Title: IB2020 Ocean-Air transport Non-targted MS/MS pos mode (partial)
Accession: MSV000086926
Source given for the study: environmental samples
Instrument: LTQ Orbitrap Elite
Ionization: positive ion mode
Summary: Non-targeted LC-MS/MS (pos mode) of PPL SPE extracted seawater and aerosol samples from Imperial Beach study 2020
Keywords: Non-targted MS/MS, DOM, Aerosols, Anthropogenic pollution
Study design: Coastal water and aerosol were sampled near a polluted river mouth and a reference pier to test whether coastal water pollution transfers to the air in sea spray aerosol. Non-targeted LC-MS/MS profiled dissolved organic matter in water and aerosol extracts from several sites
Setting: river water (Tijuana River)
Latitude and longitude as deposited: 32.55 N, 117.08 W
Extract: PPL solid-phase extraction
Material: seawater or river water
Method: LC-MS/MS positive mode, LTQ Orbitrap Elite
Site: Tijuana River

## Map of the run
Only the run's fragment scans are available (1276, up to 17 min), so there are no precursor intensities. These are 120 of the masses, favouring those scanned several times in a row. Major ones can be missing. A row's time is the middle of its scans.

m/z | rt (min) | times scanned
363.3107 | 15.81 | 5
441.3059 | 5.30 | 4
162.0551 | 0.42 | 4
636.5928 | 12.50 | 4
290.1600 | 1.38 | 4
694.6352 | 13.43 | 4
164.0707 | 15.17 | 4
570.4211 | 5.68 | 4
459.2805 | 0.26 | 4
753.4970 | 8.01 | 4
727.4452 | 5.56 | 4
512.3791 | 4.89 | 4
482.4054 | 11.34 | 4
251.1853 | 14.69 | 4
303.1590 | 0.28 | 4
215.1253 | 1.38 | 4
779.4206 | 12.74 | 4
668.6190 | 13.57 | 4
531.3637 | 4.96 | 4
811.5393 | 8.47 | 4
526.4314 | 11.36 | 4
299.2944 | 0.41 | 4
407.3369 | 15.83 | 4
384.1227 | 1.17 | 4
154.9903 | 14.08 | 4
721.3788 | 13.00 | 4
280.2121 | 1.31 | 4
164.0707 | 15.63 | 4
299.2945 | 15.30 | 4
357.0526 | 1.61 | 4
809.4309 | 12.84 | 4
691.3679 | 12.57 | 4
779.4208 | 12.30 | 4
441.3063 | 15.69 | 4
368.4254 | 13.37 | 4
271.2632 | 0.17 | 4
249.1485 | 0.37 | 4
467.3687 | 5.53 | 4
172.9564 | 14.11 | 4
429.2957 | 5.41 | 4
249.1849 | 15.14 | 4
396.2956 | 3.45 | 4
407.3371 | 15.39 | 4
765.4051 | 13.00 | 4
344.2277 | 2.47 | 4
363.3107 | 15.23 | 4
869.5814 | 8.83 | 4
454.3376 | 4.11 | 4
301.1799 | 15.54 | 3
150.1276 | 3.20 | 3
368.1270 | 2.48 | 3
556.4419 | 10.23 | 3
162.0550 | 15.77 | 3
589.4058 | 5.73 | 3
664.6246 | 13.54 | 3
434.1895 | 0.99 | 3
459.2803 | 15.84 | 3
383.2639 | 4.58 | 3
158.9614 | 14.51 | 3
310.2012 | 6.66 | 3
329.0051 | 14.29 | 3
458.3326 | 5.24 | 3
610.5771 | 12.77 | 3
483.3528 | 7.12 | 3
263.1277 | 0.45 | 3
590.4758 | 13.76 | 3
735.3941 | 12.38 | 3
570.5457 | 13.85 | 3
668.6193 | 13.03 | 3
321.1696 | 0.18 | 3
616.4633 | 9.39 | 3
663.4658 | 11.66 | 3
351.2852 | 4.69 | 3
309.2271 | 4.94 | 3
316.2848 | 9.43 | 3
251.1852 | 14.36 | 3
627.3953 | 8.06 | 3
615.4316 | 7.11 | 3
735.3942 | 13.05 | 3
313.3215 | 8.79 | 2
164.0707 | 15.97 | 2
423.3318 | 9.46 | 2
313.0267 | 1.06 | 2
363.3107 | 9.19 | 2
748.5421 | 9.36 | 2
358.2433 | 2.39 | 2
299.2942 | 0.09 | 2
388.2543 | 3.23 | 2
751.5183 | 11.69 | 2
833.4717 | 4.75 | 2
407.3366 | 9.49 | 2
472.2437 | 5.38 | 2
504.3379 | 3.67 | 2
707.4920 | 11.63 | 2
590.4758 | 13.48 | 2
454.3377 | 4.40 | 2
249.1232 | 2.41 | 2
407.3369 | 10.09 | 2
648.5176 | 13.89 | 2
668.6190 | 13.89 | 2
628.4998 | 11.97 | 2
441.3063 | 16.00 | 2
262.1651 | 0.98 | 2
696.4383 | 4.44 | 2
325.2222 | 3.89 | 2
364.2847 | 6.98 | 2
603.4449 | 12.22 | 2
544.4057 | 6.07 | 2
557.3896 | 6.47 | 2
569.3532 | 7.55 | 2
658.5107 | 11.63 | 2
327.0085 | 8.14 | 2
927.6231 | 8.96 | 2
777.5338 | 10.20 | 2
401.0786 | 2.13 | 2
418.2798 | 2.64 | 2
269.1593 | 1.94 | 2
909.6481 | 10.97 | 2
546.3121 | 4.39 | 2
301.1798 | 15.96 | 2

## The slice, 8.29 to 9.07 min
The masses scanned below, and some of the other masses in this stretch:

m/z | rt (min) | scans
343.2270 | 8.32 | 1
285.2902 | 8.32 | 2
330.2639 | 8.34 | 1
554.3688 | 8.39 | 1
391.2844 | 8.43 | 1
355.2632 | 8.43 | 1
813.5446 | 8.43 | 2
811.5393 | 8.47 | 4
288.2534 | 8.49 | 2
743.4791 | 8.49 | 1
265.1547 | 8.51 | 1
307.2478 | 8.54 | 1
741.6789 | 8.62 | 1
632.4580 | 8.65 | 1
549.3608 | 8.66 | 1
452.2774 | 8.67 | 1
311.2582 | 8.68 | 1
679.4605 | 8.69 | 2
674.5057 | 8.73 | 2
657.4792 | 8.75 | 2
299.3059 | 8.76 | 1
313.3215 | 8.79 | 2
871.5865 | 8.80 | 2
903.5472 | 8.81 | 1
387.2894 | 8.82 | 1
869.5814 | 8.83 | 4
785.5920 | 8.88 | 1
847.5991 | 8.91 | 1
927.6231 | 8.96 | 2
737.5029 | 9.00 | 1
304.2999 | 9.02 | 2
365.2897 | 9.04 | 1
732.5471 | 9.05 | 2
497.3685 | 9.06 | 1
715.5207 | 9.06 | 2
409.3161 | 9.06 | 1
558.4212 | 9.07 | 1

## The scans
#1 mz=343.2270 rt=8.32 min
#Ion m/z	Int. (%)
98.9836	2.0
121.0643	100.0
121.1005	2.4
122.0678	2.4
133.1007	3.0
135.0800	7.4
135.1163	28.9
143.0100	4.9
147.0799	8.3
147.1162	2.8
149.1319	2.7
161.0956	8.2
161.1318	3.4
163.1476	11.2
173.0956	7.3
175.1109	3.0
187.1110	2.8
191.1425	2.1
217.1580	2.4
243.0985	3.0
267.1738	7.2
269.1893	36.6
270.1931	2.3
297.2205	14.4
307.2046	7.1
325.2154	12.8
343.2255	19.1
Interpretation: C22H31O3+; most likely C22H30O3 as [M+H]+. No structure assigned. (p = 0.98).
Possible structures for C22H30O3 [M+H]+ (probability): 3-oxo-23,24-bisnorchola-1,4-dien-22-oate, CC(C(=O)O)C1CCC2C3CCC4=CC(=O)C=CC4(C)C3CCC12C, p=0.34 | not listed, p=0.66
Fragment ions: 121.0643: C8H9O+ | 135.0800: C9H11O+ | 135.1163: C10H15+ | 147.0799: C10H11O+ | 161.0956: C11H13O+ | 163.1476: C12H19+ | 173.0956: C12H13O+ | 267.1738: C19H23O+ (C3H8O2 lost) | 269.1893: C19H25O+ (C3H6O2 lost) | 297.2205: C21H29O+ (CH2O2 lost) | 307.2046: C22H27O+ (2 H2O lost) | 325.2154: C22H29O2+ (H2O lost) | 343.2255: C22H31O3+ (precursor)

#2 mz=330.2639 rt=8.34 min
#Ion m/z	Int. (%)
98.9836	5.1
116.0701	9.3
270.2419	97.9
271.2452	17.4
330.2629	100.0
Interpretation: The ion is C18H36NO4+. (p = 1.00).
Possible structures for C18H35NO4 [M+H]+ (probability): 3-[2-carboxyethyl(dodecyl)amino]propanoic acid, CCCCCCCCCCCCN(CCC(=O)O)CCC(=O)O, p=0.18 | not listed, p=0.82
Fragment ions: 116.0701: C5H10NO2+ | 270.2419: C16H32NO2+ (C2H4O2 lost) | 330.2629: C18H36NO4+ (precursor)

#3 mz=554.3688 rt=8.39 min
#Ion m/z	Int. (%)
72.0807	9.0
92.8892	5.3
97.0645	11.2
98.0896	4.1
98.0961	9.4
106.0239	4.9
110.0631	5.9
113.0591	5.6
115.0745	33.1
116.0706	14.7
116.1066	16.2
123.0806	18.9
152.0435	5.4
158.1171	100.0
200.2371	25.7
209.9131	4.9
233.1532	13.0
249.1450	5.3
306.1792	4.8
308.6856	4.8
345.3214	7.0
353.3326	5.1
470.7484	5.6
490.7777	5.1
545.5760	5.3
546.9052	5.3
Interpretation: C30H52NO8+; most likely C30H51NO8 as [M+H]+. No structure assigned. (p = 0.93). Class: Organooxygen compounds.
Possible structures for C30H51NO8 [M+H]+ (probability): CCC1OC(=O)CC(O)C(C)C(OC2OC(C)CC(N(C)C)C2O)C(C)CC(C)C(=O)C=CC2(C)OC2C1C, p=0.20 | Izenamicin B2, CCC1OC(=O)CC(O)C(C)C(OC2OC(C)CC(N(C)C)C2O)C(C)CC(C)C(=O)C=CC(C)=CC1CO, p=0.18 | CCC1OC(=O)C(C)=CC(C)C(OC2OC(C)CC(N(C)C)C2O)C(C)(OC)CC(C)C(=O)C(C)=CC1(C)O, p=0.12 | CCC1OC(=O)C(C)C(O)C(C)C(OC2OC(C)CC(N(C)C)C2O)C(C)(OC)CC(C)=C2OC1(C)C=C2C, p=0.09 | not listed, p=0.41
Fragment ions: 72.0807: C4H10N+ | 97.0645: C6H9O+ | 98.0961: C6H12N+ | 113.0591: C6H9O2+ | 115.0745: C6H11O2+ | 116.0706: C5H10NO2+ | 116.1066: C6H14NO+ | 123.0806: C8H11O+ | 158.1171: C8H16NO2+ | 200.2371: C13H30N+ | 233.1532: C15H21O2+

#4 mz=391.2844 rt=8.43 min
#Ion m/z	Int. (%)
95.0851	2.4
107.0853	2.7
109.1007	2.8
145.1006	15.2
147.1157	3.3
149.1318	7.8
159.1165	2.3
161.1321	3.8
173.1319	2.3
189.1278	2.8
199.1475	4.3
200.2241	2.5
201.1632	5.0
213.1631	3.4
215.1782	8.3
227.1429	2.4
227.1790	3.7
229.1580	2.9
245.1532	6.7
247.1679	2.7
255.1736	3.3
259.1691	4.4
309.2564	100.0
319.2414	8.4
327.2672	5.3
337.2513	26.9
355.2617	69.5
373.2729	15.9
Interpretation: C24H38O4, seen as [M+H]+. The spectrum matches 12-Ketolithocholic acid, CC(CCC(=O)O)C1CCC2C3CCC4CC(O)CCC4(C)C3CC(=O)C12C (MSI level 2).
Fragment ions: 95.0851: C7H11+ | 107.0853: C8H11+ | 109.1007: C8H13+ | 145.1006: C11H13+ | 147.1157: C11H15+ | 149.1318: C11H17+ | 159.1165: C12H15+ | 161.1321: C12H17+ | 173.1319: C13H17+ | 199.1475: C15H19+ | 201.1632: C15H21+ | 213.1631: C16H21+ | 215.1782: C16H23+ | 227.1790: C17H23+ | 229.1580: C16H21O+ | 245.1532: C16H21O2+ | 247.1679: C16H23O2+ | 309.2564: C23H33+ | 319.2414: C24H31+ | 327.2672: C23H35O+ (CH2O2 + H2O lost) | 337.2513: C24H33O+ (3 H2O lost) | 355.2617: C24H35O2+ (2 H2O lost) | 373.2729: C24H37O3+ (H2O lost)

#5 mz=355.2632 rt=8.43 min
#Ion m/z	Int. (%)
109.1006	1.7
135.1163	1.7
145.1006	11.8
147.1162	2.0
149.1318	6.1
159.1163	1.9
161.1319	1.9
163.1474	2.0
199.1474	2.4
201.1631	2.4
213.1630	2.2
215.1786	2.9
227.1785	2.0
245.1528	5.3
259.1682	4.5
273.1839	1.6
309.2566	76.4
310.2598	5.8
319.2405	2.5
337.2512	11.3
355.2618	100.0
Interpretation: Comes out with scan 4, and together they fit one molecule, C24H38O4, as [M+H]+ there and [M+H-2H2O]+ here. So this ion is probably C24H35O2+.
Fragment ions: 145.1006: C11H13+ | 149.1318: C11H17+ | 245.1528: C16H21O2+ | 259.1682: C17H23O2+ (C7H12 lost) | 309.2566: C23H33+ (CH2O2 lost) | 337.2512: C24H33O+ (H2O lost) | 355.2618: C24H35O2+ (precursor)

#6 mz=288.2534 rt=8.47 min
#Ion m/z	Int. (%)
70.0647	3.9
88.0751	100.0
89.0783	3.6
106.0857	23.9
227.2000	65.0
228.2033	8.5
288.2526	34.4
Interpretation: Lauryl diethanolamide, CCCCCCCCCCCC(=O)N(CCO)CCO or a close isomer (C16H33NO3, [M+H]+). (p = 0.96).
Possible structures for C16H33NO3 [M+H]+ (probability): Lauryl diethanolamide, CCCCCCCCCCCC(=O)N(CCO)CCO, p=0.15 | not listed, p=0.85
Fragment ions: 88.0751: C4H10NO+ | 106.0857: C4H12NO2+ | 227.2000: C14H27O2+ (C2H7NO lost) | 288.2526: C16H34NO3+ (precursor)

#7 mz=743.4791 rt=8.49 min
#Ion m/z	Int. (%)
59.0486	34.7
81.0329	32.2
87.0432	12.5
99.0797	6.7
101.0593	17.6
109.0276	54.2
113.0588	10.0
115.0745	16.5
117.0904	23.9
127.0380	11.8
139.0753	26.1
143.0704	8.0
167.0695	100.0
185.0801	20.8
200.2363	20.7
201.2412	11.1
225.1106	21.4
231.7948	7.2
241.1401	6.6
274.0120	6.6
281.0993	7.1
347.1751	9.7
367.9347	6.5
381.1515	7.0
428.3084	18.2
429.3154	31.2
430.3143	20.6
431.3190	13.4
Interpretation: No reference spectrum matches. No formula scored well. Fragments with one fitting formula: 139.0753 C8H11O2+, 127.0380 C6H7O3+, 117.0904 C6H13O2+, 115.0745 C6H11O2+, 113.0588 C6H9O2+, 109.0276 C6H5O2+, 101.0593 C5H9O2+, 99.0797 C6H11O+, 87.0432 C4H7O2+, 81.0329 C5H5O+, 59.0486 C3H7O+.

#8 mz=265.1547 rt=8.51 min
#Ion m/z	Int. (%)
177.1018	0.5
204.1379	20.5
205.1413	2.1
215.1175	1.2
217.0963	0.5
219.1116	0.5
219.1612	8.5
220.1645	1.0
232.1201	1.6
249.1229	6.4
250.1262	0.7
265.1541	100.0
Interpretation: The ion is C14H21N2O3+. (p = 0.91).
Fragment ions: 204.1379: C13H18NO+ (CH3NO2 lost) | 215.1175: C13H15N2O+ | 249.1229: C13H17N2O3+ (CH4 lost) | 265.1541: C14H21N2O3+ (precursor)

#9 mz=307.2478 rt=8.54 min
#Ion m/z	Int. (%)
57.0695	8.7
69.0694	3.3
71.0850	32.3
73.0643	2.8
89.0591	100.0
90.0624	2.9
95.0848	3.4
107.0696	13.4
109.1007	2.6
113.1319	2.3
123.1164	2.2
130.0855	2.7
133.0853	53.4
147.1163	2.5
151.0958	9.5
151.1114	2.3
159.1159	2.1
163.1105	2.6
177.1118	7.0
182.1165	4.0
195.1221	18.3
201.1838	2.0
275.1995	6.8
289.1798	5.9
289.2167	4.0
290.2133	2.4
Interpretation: [M+H]+ of C16H34O5, probably CCCCCCCCOCCOCCOCCOCCO. (p = 0.81).
Possible structures for C16H34O5 [M+H]+ (probability): CCCCCCCCOCCOCCOCCOCCO, p=0.81 | not listed, p=0.19
Fragment ions: 57.0695: C4H9+ | 71.0850: C5H11+ | 89.0591: C4H9O2+ | 107.0696: C4H11O3+ | 151.0958: C6H15O4+ | 177.1118: C8H17O4+ | 195.1221: C8H19O5+

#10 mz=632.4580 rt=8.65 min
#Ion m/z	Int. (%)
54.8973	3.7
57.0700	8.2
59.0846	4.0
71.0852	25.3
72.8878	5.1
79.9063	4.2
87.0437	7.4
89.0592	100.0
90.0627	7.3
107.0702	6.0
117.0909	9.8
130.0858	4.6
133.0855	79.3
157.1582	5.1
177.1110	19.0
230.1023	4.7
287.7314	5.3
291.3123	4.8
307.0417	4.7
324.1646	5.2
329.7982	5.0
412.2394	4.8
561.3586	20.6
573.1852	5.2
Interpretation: Tentatively CCCCCCCCOCCOCCOCCOCCOCCOCCOCCOCCOCCOCCOCCO or a related isomer (C30H62O12, [M+NH4]+). (p = 0.52). Class: Organooxygen compounds.
Possible structures for C30H62O12 [M+NH4]+ (probability): CCCCCCCCOCCOCCOCCOCCOCCOCCOCCOCCOCCOCCOCCO, p=0.43 | not listed, p=0.57
Fragment ions: 57.0700: C4H9+ | 71.0852: C5H11+ | 87.0437: C4H7O2+ | 89.0592: C4H9O2+ | 107.0702: C4H11O3+ | 117.0909: C6H13O2+ | 157.1582: C10H21O+ | 177.1110: C8H17O4+ | 324.1646: C13H26NO8+

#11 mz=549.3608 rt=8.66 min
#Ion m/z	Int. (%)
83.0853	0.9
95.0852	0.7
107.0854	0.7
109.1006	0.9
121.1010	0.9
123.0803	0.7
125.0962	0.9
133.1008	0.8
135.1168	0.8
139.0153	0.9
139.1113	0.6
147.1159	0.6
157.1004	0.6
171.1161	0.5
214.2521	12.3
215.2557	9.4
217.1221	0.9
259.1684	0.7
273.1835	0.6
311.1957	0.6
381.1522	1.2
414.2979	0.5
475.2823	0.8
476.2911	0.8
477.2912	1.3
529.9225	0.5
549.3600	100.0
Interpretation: The ion is C26H54NaO10+. Another ion of the same compound would help confirm this.

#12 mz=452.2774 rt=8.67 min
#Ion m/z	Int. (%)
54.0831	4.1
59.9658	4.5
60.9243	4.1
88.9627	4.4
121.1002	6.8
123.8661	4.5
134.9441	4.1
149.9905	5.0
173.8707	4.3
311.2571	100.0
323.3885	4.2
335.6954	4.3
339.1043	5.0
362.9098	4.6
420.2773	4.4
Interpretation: lysophosphatidylethanolamine; LPE 16:1; C21H42NO7P; [M+H]+. Double-bond position and branching are not determined.
Fragment ions: 121.1002: C9H13+ | 311.2571: C19H35O3+

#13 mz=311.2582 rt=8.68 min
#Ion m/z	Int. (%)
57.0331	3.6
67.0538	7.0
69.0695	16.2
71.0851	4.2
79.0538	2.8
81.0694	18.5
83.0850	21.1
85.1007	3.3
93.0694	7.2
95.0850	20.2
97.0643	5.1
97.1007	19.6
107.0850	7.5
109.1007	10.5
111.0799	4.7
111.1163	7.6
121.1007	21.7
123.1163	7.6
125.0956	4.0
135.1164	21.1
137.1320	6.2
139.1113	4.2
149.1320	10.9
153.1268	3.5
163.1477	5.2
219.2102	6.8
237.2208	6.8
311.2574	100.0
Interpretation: The ion is C19H35O3+. (p = 1.00).
Fragment ions: 57.0331: C3H5O+ | 67.0538: C5H7+ | 69.0695: C5H9+ | 71.0851: C5H11+ | 79.0538: C6H7+ | 81.0694: C6H9+ | 83.0850: C6H11+ | 85.1007: C6H13+ | 93.0694: C7H9+ | 95.0850: C7H11+ | 97.0643: C6H9O+ | 97.1007: C7H13+ | 107.0850: C8H11+ | 109.1007: C8H13+ | 111.0799: C7H11O+ | 111.1163: C8H15+ | 121.1007: C9H13+ | 123.1163: C9H15+ | 125.0956: C8H13O+ | 135.1164: C10H15+ | 137.1320: C10H17+ | 139.1113: C9H15O+ | 149.1320: C11H17+ | 153.1268: C10H17O+ | 163.1477: C12H19+ | 219.2102: C16H27+ (C3H8O3 lost) | 237.2208: C16H29O+ (C3H6O2 lost) | 311.2574: C19H35O3+ (precursor)

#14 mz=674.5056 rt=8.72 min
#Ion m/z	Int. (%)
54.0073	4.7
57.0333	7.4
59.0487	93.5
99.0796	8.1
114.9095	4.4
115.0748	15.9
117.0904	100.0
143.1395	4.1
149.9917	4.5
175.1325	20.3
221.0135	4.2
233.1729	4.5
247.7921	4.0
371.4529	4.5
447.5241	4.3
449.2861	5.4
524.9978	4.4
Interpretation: PPG (11), CC(O)COC(C)COC(C)COC(C)COC(C)COC(C)COC(C)COC(C)COC(C)COC(C)COC(C)CO; C33H68O12, [M+NH4]+. No standard was run. (p = 0.92). Class: Organooxygen compounds.
Possible structures for C33H68O12 [M+NH4]+ (probability): PPG (11), CC(O)COC(C)COC(C)COC(C)COC(C)COC(C)COC(C)COC(C)COC(C)COC(C)COC(C)CO, p=0.92 | not listed, p=0.08
Fragment ions: 57.0333: C3H5O+ | 59.0487: C3H7O+ | 99.0796: C6H11O+ | 115.0748: C6H11O2+ | 117.0904: C6H13O2+ | 175.1325: C9H19O3+ | 233.1729: C12H25O4+

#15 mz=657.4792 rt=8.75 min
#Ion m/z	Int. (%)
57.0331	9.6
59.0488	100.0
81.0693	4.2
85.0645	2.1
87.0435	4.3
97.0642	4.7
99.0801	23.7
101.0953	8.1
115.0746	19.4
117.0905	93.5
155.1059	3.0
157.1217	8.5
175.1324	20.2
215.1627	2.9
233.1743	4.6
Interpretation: Appears at about the same time as scan 14, and together they fit one molecule, C33H68O12, as [M+NH4]+ there and [M+H]+ here. PPG (11), CC(O)COC(C)COC(C)COC(C)COC(C)COC(C)COC(C)COC(C)COC(C)COC(C)COC(C)CO; C33H68O12, [M+H]+. No standard was run. (p = 0.90).
Possible structures for C33H68O12 [M+H]+ (probability): PPG (11), CC(O)COC(C)COC(C)COC(C)COC(C)COC(C)COC(C)COC(C)COC(C)COC(C)COC(C)CO, p=0.90 | not listed, p=0.10
Fragment ions: 57.0331: C3H5O+ | 59.0488: C3H7O+ | 81.0693: C6H9+ | 87.0435: C4H7O2+ | 97.0642: C6H9O+ | 99.0801: C6H11O+ | 101.0953: C6H13O+ | 115.0746: C6H11O2+ | 117.0905: C6H13O2+ | 157.1217: C9H17O2+ | 175.1324: C9H19O3+ | 233.1743: C12H25O4+

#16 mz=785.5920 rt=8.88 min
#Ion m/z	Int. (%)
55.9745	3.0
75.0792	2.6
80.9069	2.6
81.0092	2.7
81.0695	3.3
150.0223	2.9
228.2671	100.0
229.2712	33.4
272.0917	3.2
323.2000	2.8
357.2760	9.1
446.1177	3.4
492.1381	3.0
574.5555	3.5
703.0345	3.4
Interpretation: The ion is C48H81O8+. A better scan would help confirm this. Much of the strong signal is not assigned to this ion.

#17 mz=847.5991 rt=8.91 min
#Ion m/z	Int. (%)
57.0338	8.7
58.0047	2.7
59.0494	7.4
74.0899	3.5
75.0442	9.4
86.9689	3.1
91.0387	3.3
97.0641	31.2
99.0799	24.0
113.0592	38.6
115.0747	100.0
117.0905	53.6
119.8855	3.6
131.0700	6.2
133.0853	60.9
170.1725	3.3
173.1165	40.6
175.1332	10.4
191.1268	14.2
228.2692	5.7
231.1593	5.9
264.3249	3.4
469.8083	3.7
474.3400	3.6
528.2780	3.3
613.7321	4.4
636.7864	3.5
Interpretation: Ion formula probably C42H87O16+. Another ion of the same compound would help confirm this. (p = 0.61).
Fragment ions: 57.0338: C3H5O+ | 59.0494: C3H7O+ | 75.0442: C3H7O2+ | 97.0641: C6H9O+ | 99.0799: C6H11O+ | 113.0592: C6H9O2+ | 115.0747: C6H11O2+ | 117.0905: C6H13O2+ | 131.0700: C6H11O3+ | 173.1165: C9H17O3+ | 191.1268: C9H19O4+

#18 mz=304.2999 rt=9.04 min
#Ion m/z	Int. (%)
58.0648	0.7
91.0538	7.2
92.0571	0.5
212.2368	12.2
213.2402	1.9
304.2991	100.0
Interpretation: Benzododecinium, CCCCCCCCCCCC[N+](C)(C)Cc1ccccc1 or a close isomer (C21H38N, [M]+). (p = 0.93). Class: Benzene and substituted derivatives.
Fragment ions: 58.0648: C3H8N+ | 91.0538: C7H7+ | 212.2368: C14H30N+ (C7H8 lost) | 304.2991: C21H38N+ (precursor)

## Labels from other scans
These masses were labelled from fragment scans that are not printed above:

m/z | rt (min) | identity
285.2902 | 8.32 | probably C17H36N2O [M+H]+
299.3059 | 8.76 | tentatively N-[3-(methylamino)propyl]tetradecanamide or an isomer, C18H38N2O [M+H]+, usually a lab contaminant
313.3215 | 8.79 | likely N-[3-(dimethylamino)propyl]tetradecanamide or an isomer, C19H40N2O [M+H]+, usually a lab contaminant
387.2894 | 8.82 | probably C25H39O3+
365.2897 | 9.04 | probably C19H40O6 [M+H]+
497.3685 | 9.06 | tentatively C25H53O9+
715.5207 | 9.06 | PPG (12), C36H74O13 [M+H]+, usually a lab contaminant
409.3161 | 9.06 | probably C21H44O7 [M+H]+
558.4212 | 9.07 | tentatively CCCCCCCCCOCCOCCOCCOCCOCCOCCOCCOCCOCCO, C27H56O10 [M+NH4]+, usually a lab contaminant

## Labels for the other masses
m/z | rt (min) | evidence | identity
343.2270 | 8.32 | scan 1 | probably C22H30O3 [M+H]+
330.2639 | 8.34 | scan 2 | C18H36NO4+
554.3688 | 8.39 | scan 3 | probably C30H51NO8 [M+H]+
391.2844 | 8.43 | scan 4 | putatively 12-Ketolithocholic acid, C24H38O4 [M+H]+
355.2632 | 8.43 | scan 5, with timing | probably [M+H-2H2O]+ of the molecule that gives 391.2844 (putatively 12-Ketolithocholic acid)
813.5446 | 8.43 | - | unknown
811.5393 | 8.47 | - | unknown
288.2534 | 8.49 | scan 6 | Lauryl diethanolamide or an isomer, C16H33NO3 [M+H]+, usually a lab contaminant
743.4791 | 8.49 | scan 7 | unknown
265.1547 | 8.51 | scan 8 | C14H21N2O3+
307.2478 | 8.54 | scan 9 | likely CCCCCCCCOCCOCCOCCOCCO, C16H34O5 [M+H]+, usually a lab contaminant
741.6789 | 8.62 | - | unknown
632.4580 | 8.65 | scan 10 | tentatively CCCCCCCCOCCOCCOCCOCCOCCOCCOCCOCCOCCOCCOCCO or an isomer, C30H62O12 [M+NH4]+, usually a lab contaminant
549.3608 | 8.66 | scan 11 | probably C26H54NaO10+
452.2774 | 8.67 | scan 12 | LPE 16:1, C21H42NO7P [M+H]+
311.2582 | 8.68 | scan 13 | C19H35O3+
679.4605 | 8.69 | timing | probably [M+Na]+ of the molecule that gives 657.4792 (PPG (11)), usually a lab contaminant
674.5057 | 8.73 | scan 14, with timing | probably [M+NH4]+ of the molecule that gives 657.4792 (PPG (11)), usually a lab contaminant
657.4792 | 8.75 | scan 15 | PPG (11), C33H68O12 [M+H]+, usually a lab contaminant
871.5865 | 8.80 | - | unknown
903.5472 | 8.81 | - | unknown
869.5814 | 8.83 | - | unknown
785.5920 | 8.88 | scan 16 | probably C48H81O8+ (the spectrum may be mixed)
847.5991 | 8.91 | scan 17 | tentatively C42H87O16+
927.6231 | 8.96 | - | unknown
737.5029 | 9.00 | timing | probably [M+Na]+ of the molecule that gives 715.5207 (PPG (12)), usually a lab contaminant
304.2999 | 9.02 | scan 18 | Benzododecinium or an isomer, C21H38N [M]+, usually a lab contaminant
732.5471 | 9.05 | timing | probably [M+NH4]+ of the molecule that gives 715.5207 (PPG (12)), usually a lab contaminant

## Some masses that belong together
- At 8.43 min, 2 masses probably come from one molecule, putatively 12-Ketolithocholic acid (C24H38O4): 391.2844 [M+H]+ and 355.2632 [M+H-2H2O]+.
- At 8.75 min, 3 masses probably come from one molecule, PPG (11) (C33H68O12), usually a lab contaminant: 657.4792 [M+H]+, 679.4605 [M+Na]+ and 674.5057 [M+NH4]+.
- At 9.06 min, 3 masses probably come from one molecule, PPG (12) (C36H74O13), usually a lab contaminant: 715.5207 [M+H]+, 737.5029 [M+Na]+ and 732.5471 [M+NH4]+.